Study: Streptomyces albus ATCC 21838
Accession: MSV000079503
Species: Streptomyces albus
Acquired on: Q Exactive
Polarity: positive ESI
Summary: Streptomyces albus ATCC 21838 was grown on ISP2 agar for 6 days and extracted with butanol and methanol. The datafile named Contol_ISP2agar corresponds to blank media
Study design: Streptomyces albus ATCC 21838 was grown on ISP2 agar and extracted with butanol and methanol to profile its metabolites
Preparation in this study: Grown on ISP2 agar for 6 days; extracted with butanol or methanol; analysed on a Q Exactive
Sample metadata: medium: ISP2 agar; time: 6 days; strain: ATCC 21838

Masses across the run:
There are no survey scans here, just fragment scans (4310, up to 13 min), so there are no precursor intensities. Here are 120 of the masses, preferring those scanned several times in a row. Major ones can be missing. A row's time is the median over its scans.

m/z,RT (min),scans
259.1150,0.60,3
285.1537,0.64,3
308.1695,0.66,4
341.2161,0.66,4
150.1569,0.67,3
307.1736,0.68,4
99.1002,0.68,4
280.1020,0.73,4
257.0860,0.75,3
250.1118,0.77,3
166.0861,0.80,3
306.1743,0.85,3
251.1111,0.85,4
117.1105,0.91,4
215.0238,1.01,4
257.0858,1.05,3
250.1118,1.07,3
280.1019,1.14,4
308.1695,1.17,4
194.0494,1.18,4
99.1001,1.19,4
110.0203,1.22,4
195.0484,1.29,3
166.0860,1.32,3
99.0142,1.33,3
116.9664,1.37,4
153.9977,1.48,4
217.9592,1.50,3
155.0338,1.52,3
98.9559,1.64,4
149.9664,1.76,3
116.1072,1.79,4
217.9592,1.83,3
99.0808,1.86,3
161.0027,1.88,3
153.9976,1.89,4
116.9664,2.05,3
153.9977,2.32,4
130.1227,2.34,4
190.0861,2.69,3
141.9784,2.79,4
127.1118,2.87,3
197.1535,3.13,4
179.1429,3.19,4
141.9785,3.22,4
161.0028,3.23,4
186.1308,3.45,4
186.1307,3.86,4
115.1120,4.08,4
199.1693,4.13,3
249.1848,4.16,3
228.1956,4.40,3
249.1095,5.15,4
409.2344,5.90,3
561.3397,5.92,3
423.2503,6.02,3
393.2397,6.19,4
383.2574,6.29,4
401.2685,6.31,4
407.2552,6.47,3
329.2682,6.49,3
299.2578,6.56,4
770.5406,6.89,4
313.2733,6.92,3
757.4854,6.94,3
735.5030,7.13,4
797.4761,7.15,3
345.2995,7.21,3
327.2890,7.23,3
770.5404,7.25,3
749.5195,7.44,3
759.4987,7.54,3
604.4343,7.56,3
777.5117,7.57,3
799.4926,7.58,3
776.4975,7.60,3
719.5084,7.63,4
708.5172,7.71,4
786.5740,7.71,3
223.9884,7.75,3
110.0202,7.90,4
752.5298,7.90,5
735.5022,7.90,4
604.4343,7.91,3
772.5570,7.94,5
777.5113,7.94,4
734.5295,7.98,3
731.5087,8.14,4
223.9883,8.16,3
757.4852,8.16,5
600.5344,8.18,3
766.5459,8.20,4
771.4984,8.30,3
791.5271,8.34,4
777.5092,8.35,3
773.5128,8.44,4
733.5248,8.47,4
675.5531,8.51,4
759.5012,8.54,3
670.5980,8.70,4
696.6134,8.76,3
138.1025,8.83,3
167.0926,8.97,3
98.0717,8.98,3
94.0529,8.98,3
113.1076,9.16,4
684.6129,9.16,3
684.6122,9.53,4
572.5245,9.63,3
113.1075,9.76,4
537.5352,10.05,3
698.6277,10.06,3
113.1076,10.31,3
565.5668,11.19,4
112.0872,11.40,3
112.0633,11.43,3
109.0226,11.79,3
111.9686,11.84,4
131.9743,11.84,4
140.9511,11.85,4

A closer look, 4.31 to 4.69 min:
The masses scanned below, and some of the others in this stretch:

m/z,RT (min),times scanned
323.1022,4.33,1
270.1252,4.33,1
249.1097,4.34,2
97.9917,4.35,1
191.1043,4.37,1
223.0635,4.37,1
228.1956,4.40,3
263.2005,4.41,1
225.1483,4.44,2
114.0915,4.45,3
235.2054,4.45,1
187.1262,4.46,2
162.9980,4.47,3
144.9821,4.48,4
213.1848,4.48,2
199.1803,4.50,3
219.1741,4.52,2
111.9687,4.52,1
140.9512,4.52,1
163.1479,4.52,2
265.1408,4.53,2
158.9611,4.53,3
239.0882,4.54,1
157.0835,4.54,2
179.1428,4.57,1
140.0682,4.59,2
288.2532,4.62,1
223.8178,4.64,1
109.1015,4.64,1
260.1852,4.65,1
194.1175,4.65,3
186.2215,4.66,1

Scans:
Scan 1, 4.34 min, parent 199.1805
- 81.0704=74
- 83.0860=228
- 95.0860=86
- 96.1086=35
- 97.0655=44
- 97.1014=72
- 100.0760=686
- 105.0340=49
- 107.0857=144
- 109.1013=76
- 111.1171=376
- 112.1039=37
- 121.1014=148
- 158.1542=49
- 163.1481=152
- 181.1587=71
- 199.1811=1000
Composition C11H23N2O+; not identified further. Another ion of the same compound would help confirm this.
Fragment ions: 199.1811: C11H23N2O+ precursor; 158.1542: C9H20NO+ (C2H3N lost); 121.1014: C9H13+; 111.1171: C8H15+ (C3H8N2O lost); 109.1013: C8H13+ (C3H10N2O lost); 107.0857: C8H11+; 100.0760: C5H10NO+ (C6H13N lost); 97.1014: C7H13+; 97.0655: C6H9O+; 95.0860: C7H11+; 83.0860: C6H11+; 81.0704: C6H9+

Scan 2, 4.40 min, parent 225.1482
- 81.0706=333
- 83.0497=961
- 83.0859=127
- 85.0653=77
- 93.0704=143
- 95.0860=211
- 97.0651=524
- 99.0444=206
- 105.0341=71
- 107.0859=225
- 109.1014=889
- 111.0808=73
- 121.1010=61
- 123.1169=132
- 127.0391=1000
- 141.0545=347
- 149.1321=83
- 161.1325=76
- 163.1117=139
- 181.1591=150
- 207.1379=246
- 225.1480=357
Composition C13H21O3+; not identified further.
Fragment ions: 225.1480: C13H21O3+ precursor; 207.1379: C13H19O2+ (H2O lost); 181.1591: C12H21O+ (CO2 lost); 163.1117: C11H15O+ (C2H6O2 lost); 161.1325: C12H17+ (CH2O2 + H2O lost); 149.1321: C11H17+ (C2H4O3 lost); 141.0545: C7H9O3+ (C6H12 lost); 127.0391: C6H7O3+ (C7H14 lost); 123.1169: C9H15+; 121.1010: C9H13+; 111.0808: C7H11O+; 109.1014: C8H13+; 107.0859: C8H11+; 105.0341: C7H5O+; 99.0444: C5H7O2+; 97.0651: C6H9O+; 95.0860: C7H11+; 93.0704: C7H9+; 85.0653: C5H9O+; 83.0859: C6H11+; 83.0497: C5H7O+; 81.0706: C6H9+

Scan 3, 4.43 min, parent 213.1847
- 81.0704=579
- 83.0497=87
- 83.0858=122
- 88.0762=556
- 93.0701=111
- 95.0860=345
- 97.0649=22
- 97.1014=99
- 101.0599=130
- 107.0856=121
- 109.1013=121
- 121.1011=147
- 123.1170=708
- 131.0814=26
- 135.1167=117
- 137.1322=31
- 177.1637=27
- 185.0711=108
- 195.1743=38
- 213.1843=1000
Ion C13H25O2+, likely [M+H]+ of C13H24O2; structure open.
Fragment ions: 213.1843: C13H25O2+ precursor; 195.1743: C13H23O+ (H2O lost); 137.1322: C10H17+ (C3H8O2 lost); 135.1167: C10H15+; 123.1170: C9H15+ (C4H10O2 lost); 109.1013: C8H13+; 107.0856: C8H11+; 101.0599: C5H9O2+; 97.1014: C7H13+; 95.0860: C7H11+; 93.0701: C7H9+; 83.0858: C6H11+; 83.0497: C5H7O+; 81.0704: C6H9+

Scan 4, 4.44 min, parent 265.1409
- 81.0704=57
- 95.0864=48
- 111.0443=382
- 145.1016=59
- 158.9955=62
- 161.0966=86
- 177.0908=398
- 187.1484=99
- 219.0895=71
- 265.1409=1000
Low-mass fragments fit 111.0443 C6H7O2+, 95.0864 C7H11+, 81.0704 C6H9+. Candidate ion formulas, none certain: C13H22NaO4+, score 0.10.

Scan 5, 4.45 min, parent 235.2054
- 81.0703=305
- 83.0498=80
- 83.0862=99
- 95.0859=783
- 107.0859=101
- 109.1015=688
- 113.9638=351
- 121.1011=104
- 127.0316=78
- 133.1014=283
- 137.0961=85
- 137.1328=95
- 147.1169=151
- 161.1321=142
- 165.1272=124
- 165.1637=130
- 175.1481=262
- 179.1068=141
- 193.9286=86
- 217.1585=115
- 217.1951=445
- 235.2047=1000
Composition C16H27O+; not identified further.
Fragment ions: 235.2047: C16H27O+ precursor; 217.1951: C16H25+ (H2O lost); 175.1481: C13H19+ (C3H8O lost); 165.1637: C12H21+ (C4H6O lost); 165.1272: C11H17O+ (C5H10 lost); 161.1321: C12H17+ (C4H10O lost); 147.1169: C11H15+ (C5H12O lost); 137.1328: C10H17+ (C6H10O lost); 137.0961: C9H13O+ (C7H14 lost); 133.1014: C10H13+; 121.1011: C9H13+; 109.1015: C8H13+; 107.0859: C8H11+; 95.0859: C7H11+; 83.0862: C6H11+; 83.0498: C5H7O+; 81.0703: C6H9+

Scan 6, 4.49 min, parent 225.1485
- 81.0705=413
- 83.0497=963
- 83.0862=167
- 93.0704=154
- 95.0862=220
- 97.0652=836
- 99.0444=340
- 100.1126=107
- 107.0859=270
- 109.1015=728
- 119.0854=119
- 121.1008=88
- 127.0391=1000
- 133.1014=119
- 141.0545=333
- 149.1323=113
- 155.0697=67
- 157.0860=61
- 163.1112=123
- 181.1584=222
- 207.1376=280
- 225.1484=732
Composition C13H21O3+; not identified further.
Fragment ions: 225.1484: C13H21O3+ precursor; 207.1376: C13H19O2+ (H2O lost); 181.1584: C12H21O+ (CO2 lost); 163.1112: C11H15O+ (C2H6O2 lost); 157.0860: C8H13O3+ (C5H8 lost); 155.0697: C8H11O3+ (C5H10 lost); 149.1323: C11H17+ (C2H4O3 lost); 141.0545: C7H9O3+ (C6H12 lost); 133.1014: C10H13+ (C3H8O3 lost); 127.0391: C6H7O3+ (C7H14 lost); 121.1008: C9H13+; 119.0854: C9H11+; 109.1015: C8H13+; 107.0859: C8H11+; 99.0444: C5H7O2+; 97.0652: C6H9O+; 95.0862: C7H11+; 93.0704: C7H9+; 83.0862: C6H11+; 83.0497: C5H7O+; 81.0705: C6H9+

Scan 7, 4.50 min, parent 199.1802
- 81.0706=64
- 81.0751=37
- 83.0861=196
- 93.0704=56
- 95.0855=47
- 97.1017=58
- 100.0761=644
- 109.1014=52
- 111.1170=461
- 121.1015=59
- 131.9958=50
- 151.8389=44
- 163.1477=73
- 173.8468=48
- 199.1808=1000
Composition C11H23N2O+; not identified further. Another ion of the same compound would help confirm this.
Fragment ions: 199.1808: C11H23N2O+ precursor; 121.1015: C9H13+; 111.1170: C8H15+ (C3H8N2O lost); 109.1014: C8H13+ (C3H10N2O lost); 100.0761: C5H10NO+ (C6H13N lost); 97.1017: C7H13+; 95.0855: C7H11+; 93.0704: C7H9+; 83.0861: C6H11+; 81.0706: C6H9+

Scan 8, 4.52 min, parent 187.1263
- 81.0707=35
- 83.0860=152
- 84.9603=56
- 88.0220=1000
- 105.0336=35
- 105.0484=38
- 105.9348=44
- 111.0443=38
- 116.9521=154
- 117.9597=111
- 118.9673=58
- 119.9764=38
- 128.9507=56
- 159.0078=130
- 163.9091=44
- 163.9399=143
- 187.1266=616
Tentatively 3-cyclohexyl-1,1-dimethylthiourea, CN(C)C(=S)NC1CCCCC1 (C9H18N2S, [M+H]+).
Possible structures for C9H18N2S [M+H]+ (probability): 3-cyclohexyl-1,1-dimethylthiourea, CN(C)C(=S)NC1CCCCC1 (0.67); other (0.33)
Fragment ions: 187.1266: C9H19N2S+ precursor; 88.0220: C3H6NS+ (C6H13N lost); 83.0860: C6H11+

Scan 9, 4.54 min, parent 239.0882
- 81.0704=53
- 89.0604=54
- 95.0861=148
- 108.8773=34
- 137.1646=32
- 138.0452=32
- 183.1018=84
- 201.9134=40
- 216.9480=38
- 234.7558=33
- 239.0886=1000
Tentatively Lactone G (AA-DEG), O=C1CCCCC(=O)OCCOCCO1 (C10H16O5, [M+Na]+). Another ion of the same compound would help confirm this.
Fragment ions: 239.0886: C10H16NaO5+ precursor; 95.0861: C7H11+; 89.0604: C4H9O2+; 81.0704: C6H9+

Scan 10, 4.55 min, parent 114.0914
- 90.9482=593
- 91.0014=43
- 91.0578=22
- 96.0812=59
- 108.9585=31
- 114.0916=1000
Composition C6H12NO+; not identified further.

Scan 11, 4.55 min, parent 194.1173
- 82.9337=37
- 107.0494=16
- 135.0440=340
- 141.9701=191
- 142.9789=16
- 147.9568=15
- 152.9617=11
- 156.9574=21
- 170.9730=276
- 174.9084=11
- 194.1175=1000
Best ion formula, uncertain: C11H16NO2+. A better scan would help confirm this.

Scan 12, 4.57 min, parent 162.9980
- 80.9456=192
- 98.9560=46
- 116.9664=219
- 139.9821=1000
Likely inorganic or metal-containing ion.

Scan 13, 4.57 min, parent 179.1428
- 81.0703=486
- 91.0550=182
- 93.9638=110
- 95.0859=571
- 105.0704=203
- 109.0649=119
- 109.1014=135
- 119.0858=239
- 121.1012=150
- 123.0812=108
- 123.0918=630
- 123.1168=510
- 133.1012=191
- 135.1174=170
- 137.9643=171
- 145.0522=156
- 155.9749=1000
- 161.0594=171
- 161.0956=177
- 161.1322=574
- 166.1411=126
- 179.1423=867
Composition C12H19O+; not identified further.
Possible structures for C12H18O [M+H]+ (probability): C=C1C2CCC(C2)C1(C)CCC=O (0.08); dodeca-2,4,11-trienal, C=CCCCCCC=CC=CC=O (0.04); other (0.88)
Fragment ions: 179.1423: C12H19O+ precursor; 161.1322: C12H17+ (H2O lost); 135.1174: C10H15+ (C2H4O lost); 133.1012: C10H13+ (C2H6O lost); 123.1168: C9H15+ (C3H4O lost); 123.0812: C8H11O+ (C4H8 lost); 121.1012: C9H13+ (C3H6O lost); 119.0858: C9H11+ (C3H8O lost); 109.1014: C8H13+ (C4H6O lost); 109.0649: C7H9O+ (C5H10 lost); 105.0704: C8H9+ (C4H10O lost); 95.0859: C7H11+ (C5H8O lost); 91.0550: C7H7+ (C5H12O lost); 81.0703: C6H9+ (C6H10O lost)

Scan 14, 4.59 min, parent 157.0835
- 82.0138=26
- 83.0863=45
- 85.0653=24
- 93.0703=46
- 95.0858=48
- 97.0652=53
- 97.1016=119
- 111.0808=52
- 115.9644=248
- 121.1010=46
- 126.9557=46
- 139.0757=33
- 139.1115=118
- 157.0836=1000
Low-mass fragments fit 85.0653 C5H9O+.

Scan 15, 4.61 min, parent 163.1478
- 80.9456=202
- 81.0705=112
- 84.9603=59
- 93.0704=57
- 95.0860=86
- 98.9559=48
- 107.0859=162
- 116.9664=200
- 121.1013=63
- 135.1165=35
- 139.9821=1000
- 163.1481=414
Composition C12H19+; not identified further. Some main peaks are unassigned, so the spectrum may be mixed.

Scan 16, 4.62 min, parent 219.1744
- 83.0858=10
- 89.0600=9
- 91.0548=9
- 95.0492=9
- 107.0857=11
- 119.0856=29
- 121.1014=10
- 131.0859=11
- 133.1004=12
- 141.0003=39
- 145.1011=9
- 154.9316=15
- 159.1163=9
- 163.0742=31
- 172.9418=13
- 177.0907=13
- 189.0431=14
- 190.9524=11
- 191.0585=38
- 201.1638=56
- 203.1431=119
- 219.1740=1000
Tentatively 3,5-Di-tert-butyl-4-hydroxybenzyl alcohol, CC(C)(C)c1cc(CO)cc(C(C)(C)C)c1O (C15H24O2, [M+H-H2O]+).
Possible structures for C15H24O2 [M+H-H2O]+ (probability): 3,5-Di-tert-butyl-4-hydroxybenzyl alcohol, CC(C)(C)c1cc(CO)cc(C(C)(C)C)c1O (0.64); 2,6-di-tert-butyl-4-methoxyphenol, COc1cc(C(C)(C)C)c(O)c(C(C)(C)C)c1 (0.06); other (0.30)
Fragment ions: 219.1740: C15H23O+ precursor; 203.1431: C14H19O+ (CH4 lost); 201.1638: C15H21+ (H2O lost); 159.1163: C12H15+ (C3H8O lost); 145.1011: C11H13+ (C4H10O lost); 131.0859: C10H11+ (C5H12O lost); 121.1014: C9H13+ (C6H10O lost); 119.0856: C9H11+; 107.0857: C8H11+; 95.0492: C6H7O+; 91.0548: C7H7+; 83.0858: C6H11+

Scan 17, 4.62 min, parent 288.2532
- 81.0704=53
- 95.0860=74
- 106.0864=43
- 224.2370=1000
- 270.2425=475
Ion C16H34NO3+, likely [M+H]+ of C16H33NO3; structure open.
Possible structures for C16H33NO3 [M+H]+ (probability): CCCCCCCCCCCCCC(O)C(N)C(=O)O (in silico) (0.15); other (0.85)
Fragment ions: 270.2425: C16H32NO2+ (H2O lost); 224.2370: C15H30N+ (CH2O2 + H2O lost); 106.0864: C4H12NO2+; 95.0860: C7H11+; 81.0704: C6H9+

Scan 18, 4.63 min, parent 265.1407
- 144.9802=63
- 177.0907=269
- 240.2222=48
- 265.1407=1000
Ion C13H22NaO4+, likely [M+Na]+ of C13H22O4; structure open. Another ion of the same compound would help confirm this.
Fragment ions: 265.1407: C13H22NaO4+ precursor; 177.0907: C11H13O2+

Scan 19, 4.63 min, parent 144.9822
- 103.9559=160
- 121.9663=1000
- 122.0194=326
Likely inorganic or metal-containing ion.

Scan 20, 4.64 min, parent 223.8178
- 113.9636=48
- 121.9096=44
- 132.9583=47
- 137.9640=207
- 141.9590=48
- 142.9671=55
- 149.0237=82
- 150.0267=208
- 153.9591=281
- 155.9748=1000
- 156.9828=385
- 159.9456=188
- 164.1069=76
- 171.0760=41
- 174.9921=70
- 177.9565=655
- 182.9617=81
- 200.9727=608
Likely inorganic or metal-containing ion.

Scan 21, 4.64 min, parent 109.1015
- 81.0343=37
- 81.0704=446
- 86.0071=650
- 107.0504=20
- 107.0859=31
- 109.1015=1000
Best ion formula, uncertain: C8H13+.

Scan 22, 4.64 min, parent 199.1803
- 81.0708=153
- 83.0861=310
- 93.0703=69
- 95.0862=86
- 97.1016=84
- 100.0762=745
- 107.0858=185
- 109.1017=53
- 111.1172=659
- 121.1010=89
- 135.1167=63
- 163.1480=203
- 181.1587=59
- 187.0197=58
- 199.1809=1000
Composition C11H23N2O+; not identified further. Another ion of the same compound would help confirm this.
Fragment ions: 199.1809: C11H23N2O+ precursor; 135.1167: C10H15+; 121.1010: C9H13+; 111.1172: C8H15+ (C3H8N2O lost); 109.1017: C8H13+ (C3H10N2O lost); 107.0858: C8H11+; 100.0762: C5H10NO+ (C6H13N lost); 97.1016: C7H13+; 95.0862: C7H11+; 93.0703: C7H9+; 83.0861: C6H11+; 81.0708: C6H9+

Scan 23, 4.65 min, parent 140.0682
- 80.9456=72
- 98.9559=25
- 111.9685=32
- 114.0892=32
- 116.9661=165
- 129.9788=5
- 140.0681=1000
Likely inorganic or metal-containing ion.

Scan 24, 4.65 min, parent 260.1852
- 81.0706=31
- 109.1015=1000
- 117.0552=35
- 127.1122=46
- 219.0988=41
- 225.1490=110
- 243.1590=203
Composition C13H26NO4+; not identified further.
Fragment ions: 243.1590: C13H23O4+ (NH3 lost); 225.1490: C13H21O3+ (H2O + NH3 lost); 127.1122: C8H15O+; 109.1015: C8H13+

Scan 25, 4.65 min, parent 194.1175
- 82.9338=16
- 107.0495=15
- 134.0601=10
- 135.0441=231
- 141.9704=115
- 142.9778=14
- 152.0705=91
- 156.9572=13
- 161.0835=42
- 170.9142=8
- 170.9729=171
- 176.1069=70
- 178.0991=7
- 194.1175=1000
Best ion formula, uncertain: C11H16NO2+. A better scan would help confirm this.
Fragment ions: 194.1175: C11H16NO2+ precursor; 176.1069: C11H14NO+ (H2O lost); 161.0835: C10H11NO+•; 152.0705: C8H10NO2+ (C3H6 lost); 135.0441: C8H7O2+ (C3H9N lost); 134.0601: C8H8NO+ (C3H8O lost); 107.0495: C7H7O+ (C4H9NO lost)

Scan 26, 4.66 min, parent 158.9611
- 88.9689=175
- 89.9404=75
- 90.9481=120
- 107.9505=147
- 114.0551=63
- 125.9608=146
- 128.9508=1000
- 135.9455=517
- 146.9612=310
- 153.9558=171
Likely inorganic or metal-containing ion.

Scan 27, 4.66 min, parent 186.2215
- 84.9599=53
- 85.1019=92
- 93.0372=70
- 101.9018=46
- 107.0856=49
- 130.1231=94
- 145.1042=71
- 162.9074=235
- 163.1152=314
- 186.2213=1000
Best ion formula, uncertain: C12H28N+.

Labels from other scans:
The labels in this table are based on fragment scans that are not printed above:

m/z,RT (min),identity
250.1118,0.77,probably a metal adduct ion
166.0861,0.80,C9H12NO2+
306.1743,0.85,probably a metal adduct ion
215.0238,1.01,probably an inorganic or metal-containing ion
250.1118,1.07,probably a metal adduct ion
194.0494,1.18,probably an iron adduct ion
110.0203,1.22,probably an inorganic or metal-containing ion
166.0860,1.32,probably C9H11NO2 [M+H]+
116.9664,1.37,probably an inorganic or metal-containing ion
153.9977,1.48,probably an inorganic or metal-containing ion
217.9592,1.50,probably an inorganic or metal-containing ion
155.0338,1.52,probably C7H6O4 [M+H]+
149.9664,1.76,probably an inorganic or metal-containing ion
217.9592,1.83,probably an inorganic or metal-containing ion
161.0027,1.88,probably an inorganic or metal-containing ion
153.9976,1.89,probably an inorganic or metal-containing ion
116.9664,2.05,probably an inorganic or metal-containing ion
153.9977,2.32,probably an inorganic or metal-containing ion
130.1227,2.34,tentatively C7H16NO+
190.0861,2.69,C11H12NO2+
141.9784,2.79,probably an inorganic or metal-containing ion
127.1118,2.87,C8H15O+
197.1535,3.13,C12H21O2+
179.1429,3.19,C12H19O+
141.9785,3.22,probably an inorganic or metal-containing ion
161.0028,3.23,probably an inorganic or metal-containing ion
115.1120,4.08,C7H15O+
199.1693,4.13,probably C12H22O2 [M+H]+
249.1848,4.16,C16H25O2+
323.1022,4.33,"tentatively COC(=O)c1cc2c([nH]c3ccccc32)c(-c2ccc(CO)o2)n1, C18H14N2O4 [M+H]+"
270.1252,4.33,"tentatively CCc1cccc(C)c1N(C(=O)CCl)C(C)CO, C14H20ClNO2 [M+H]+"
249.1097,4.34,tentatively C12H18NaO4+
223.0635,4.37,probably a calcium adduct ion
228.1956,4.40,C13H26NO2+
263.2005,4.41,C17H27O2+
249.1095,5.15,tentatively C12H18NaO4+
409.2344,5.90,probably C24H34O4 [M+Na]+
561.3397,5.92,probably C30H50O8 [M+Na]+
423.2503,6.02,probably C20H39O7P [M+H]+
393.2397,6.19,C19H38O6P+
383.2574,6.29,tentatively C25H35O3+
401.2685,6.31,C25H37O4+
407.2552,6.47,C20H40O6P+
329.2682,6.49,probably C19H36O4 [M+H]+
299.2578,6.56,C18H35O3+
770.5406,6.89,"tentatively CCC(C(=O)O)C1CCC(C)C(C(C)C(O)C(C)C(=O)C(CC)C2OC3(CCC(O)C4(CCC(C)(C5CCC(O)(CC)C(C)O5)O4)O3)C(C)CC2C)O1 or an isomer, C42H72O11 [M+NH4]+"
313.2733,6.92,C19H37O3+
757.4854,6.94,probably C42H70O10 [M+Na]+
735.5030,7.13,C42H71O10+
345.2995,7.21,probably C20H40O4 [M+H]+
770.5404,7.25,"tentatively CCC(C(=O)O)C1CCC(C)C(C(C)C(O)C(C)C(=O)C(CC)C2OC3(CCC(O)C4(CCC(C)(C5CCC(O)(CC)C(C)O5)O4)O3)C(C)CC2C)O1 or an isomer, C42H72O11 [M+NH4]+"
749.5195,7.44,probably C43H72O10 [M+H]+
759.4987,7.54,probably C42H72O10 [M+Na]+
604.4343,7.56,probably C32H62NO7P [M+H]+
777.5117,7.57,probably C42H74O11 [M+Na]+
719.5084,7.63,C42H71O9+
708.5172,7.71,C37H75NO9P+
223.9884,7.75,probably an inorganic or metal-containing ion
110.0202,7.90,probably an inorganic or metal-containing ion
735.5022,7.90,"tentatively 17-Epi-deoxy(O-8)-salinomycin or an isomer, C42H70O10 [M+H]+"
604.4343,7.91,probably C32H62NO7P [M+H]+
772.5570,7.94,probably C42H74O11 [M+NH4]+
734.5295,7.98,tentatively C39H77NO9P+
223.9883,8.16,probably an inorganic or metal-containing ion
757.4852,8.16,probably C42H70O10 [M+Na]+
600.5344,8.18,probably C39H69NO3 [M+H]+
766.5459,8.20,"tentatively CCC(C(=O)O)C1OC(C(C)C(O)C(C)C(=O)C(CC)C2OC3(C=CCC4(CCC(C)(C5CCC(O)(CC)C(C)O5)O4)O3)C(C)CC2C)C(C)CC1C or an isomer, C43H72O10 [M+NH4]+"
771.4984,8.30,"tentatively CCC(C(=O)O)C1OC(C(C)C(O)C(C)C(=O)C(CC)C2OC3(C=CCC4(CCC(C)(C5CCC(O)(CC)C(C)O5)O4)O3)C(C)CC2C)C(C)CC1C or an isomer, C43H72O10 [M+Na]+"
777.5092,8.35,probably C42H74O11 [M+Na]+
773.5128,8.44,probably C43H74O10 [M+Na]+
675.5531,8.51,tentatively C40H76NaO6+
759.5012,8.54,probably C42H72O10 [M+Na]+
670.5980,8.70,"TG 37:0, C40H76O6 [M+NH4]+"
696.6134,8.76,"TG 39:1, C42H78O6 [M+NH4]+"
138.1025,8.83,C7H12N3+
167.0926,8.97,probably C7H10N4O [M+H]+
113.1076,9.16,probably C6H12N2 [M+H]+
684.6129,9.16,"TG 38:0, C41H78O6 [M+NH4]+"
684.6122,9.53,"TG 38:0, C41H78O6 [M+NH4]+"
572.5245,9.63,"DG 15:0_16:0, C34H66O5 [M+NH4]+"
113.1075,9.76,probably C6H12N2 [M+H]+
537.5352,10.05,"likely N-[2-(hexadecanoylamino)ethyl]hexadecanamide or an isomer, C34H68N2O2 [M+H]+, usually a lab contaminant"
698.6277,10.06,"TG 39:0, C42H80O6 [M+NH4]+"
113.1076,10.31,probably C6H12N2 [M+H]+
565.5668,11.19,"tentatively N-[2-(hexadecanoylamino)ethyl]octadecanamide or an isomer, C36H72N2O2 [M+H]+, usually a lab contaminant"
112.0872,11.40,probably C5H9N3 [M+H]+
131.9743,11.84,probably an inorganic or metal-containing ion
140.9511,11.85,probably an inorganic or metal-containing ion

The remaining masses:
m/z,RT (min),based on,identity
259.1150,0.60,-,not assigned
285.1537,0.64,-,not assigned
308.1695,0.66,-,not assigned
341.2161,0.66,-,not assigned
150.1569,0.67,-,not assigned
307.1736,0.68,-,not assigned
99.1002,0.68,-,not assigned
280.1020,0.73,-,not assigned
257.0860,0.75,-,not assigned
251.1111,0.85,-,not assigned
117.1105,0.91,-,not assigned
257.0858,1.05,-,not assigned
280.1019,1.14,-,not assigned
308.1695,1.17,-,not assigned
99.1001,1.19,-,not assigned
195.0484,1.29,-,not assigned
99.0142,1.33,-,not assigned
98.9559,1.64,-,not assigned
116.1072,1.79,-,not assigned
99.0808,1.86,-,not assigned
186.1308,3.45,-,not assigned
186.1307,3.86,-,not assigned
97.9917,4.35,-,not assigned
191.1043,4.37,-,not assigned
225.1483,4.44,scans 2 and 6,C13H21O3+
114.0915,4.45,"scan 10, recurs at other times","probably C6H12NO+ (perhaps background, or a peak's tail)"
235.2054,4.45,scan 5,C16H27O+
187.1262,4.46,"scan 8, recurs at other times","tentatively 3-cyclohexyl-1,1-dimethylthiourea, C9H18N2S [M+H]+ (perhaps background, or a peak's tail)"
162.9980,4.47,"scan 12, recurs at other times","probably an inorganic or metal-containing ion (perhaps background, or a peak's tail)"
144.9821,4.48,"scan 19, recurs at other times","probably an inorganic or metal-containing ion (perhaps background, or a peak's tail)"
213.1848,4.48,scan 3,probably C13H24O2 [M+H]+
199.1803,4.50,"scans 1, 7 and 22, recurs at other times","probably C11H23N2O+ (perhaps background, or a peak's tail)"
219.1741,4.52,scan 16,"tentatively 3,5-Di-tert-butyl-4-hydroxybenzyl alcohol, C15H24O2 [M+H-H2O]+, usually a lab contaminant"
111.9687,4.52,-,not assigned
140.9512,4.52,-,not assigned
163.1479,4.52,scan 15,probably C12H19+ (the spectrum may be mixed)
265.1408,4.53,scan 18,probably C13H22O4 [M+Na]+
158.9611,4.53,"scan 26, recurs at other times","probably an inorganic or metal-containing ion (perhaps background, or a peak's tail)"
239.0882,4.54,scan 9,"tentatively Lactone G (AA-DEG), C10H16O5 [M+Na]+, usually a lab contaminant"
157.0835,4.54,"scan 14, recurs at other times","not assigned (perhaps background, or a peak's tail)"
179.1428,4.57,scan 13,C12H19O+
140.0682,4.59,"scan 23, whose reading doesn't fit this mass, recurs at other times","not assigned (perhaps background, or a peak's tail)"
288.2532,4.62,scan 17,probably C16H33NO3 [M+H]+
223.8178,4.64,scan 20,probably an inorganic or metal-containing ion
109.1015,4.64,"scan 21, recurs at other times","tentatively C8H13+ (perhaps background, or a peak's tail)"
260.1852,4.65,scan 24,C13H26NO4+
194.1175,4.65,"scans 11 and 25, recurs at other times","tentatively C11H16NO2+ (perhaps background, or a peak's tail)"
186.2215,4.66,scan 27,tentatively C12H28N+
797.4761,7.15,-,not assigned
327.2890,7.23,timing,probably [M+H-H2O]+ of the molecule that gives 345.2995 (C20H40O4)
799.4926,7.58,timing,probably [M+2Na-H]+ of the molecule that gives 777.5117 (C42H74O11)
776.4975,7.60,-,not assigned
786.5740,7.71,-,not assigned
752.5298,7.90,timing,probably [M+NH4]+ of the molecule that gives 735.5022 (tentatively 17-Epi-deoxy(O-8)-salinomycin or an isomer)
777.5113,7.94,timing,probably [M+Na]+ of the molecule that gives 772.5570 (C42H74O11)
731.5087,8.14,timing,probably [M+H-H2O]+ of the molecule that gives 766.5459 (C43H72O10)
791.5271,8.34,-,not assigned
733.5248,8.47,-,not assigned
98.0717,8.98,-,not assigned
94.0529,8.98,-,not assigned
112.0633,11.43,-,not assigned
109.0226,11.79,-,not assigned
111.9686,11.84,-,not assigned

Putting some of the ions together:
- At 7.21 min, 2 masses probably come from one molecule, C20H40O4: 345.2995 [M+H]+ and 327.2890 [M+H-H2O]+.
- At 7.57 min, 2 masses probably come from one molecule, C42H74O11: 777.5117 [M+Na]+ and 799.4926 [M+2Na-H]+.
- At 7.90 min, 2 masses probably come from one molecule, tentatively 17-Epi-deoxy(O-8)-salinomycin or an isomer (C42H70O10): 735.5022 [M+H]+ and 752.5298 [M+NH4]+.
- At 7.94 min, 2 masses probably come from one molecule, C42H74O11: 772.5570 [M+NH4]+ and 777.5113 [M+Na]+.
- At 8.20 min, 2 masses probably come from one molecule, tentatively CCC(C(=O)O)C1OC(C(C)C(O)C(C)C(=O)C(CC)C2OC3(C=CCC4(CCC(C)(C5CCC(O)(CC)C(C)O5)O4)O3)C(C)CC2C)C(C)CC1C or an isomer (C43H72O10): 766.5459 [M+NH4]+ and 731.5087 [M+H-H2O]+.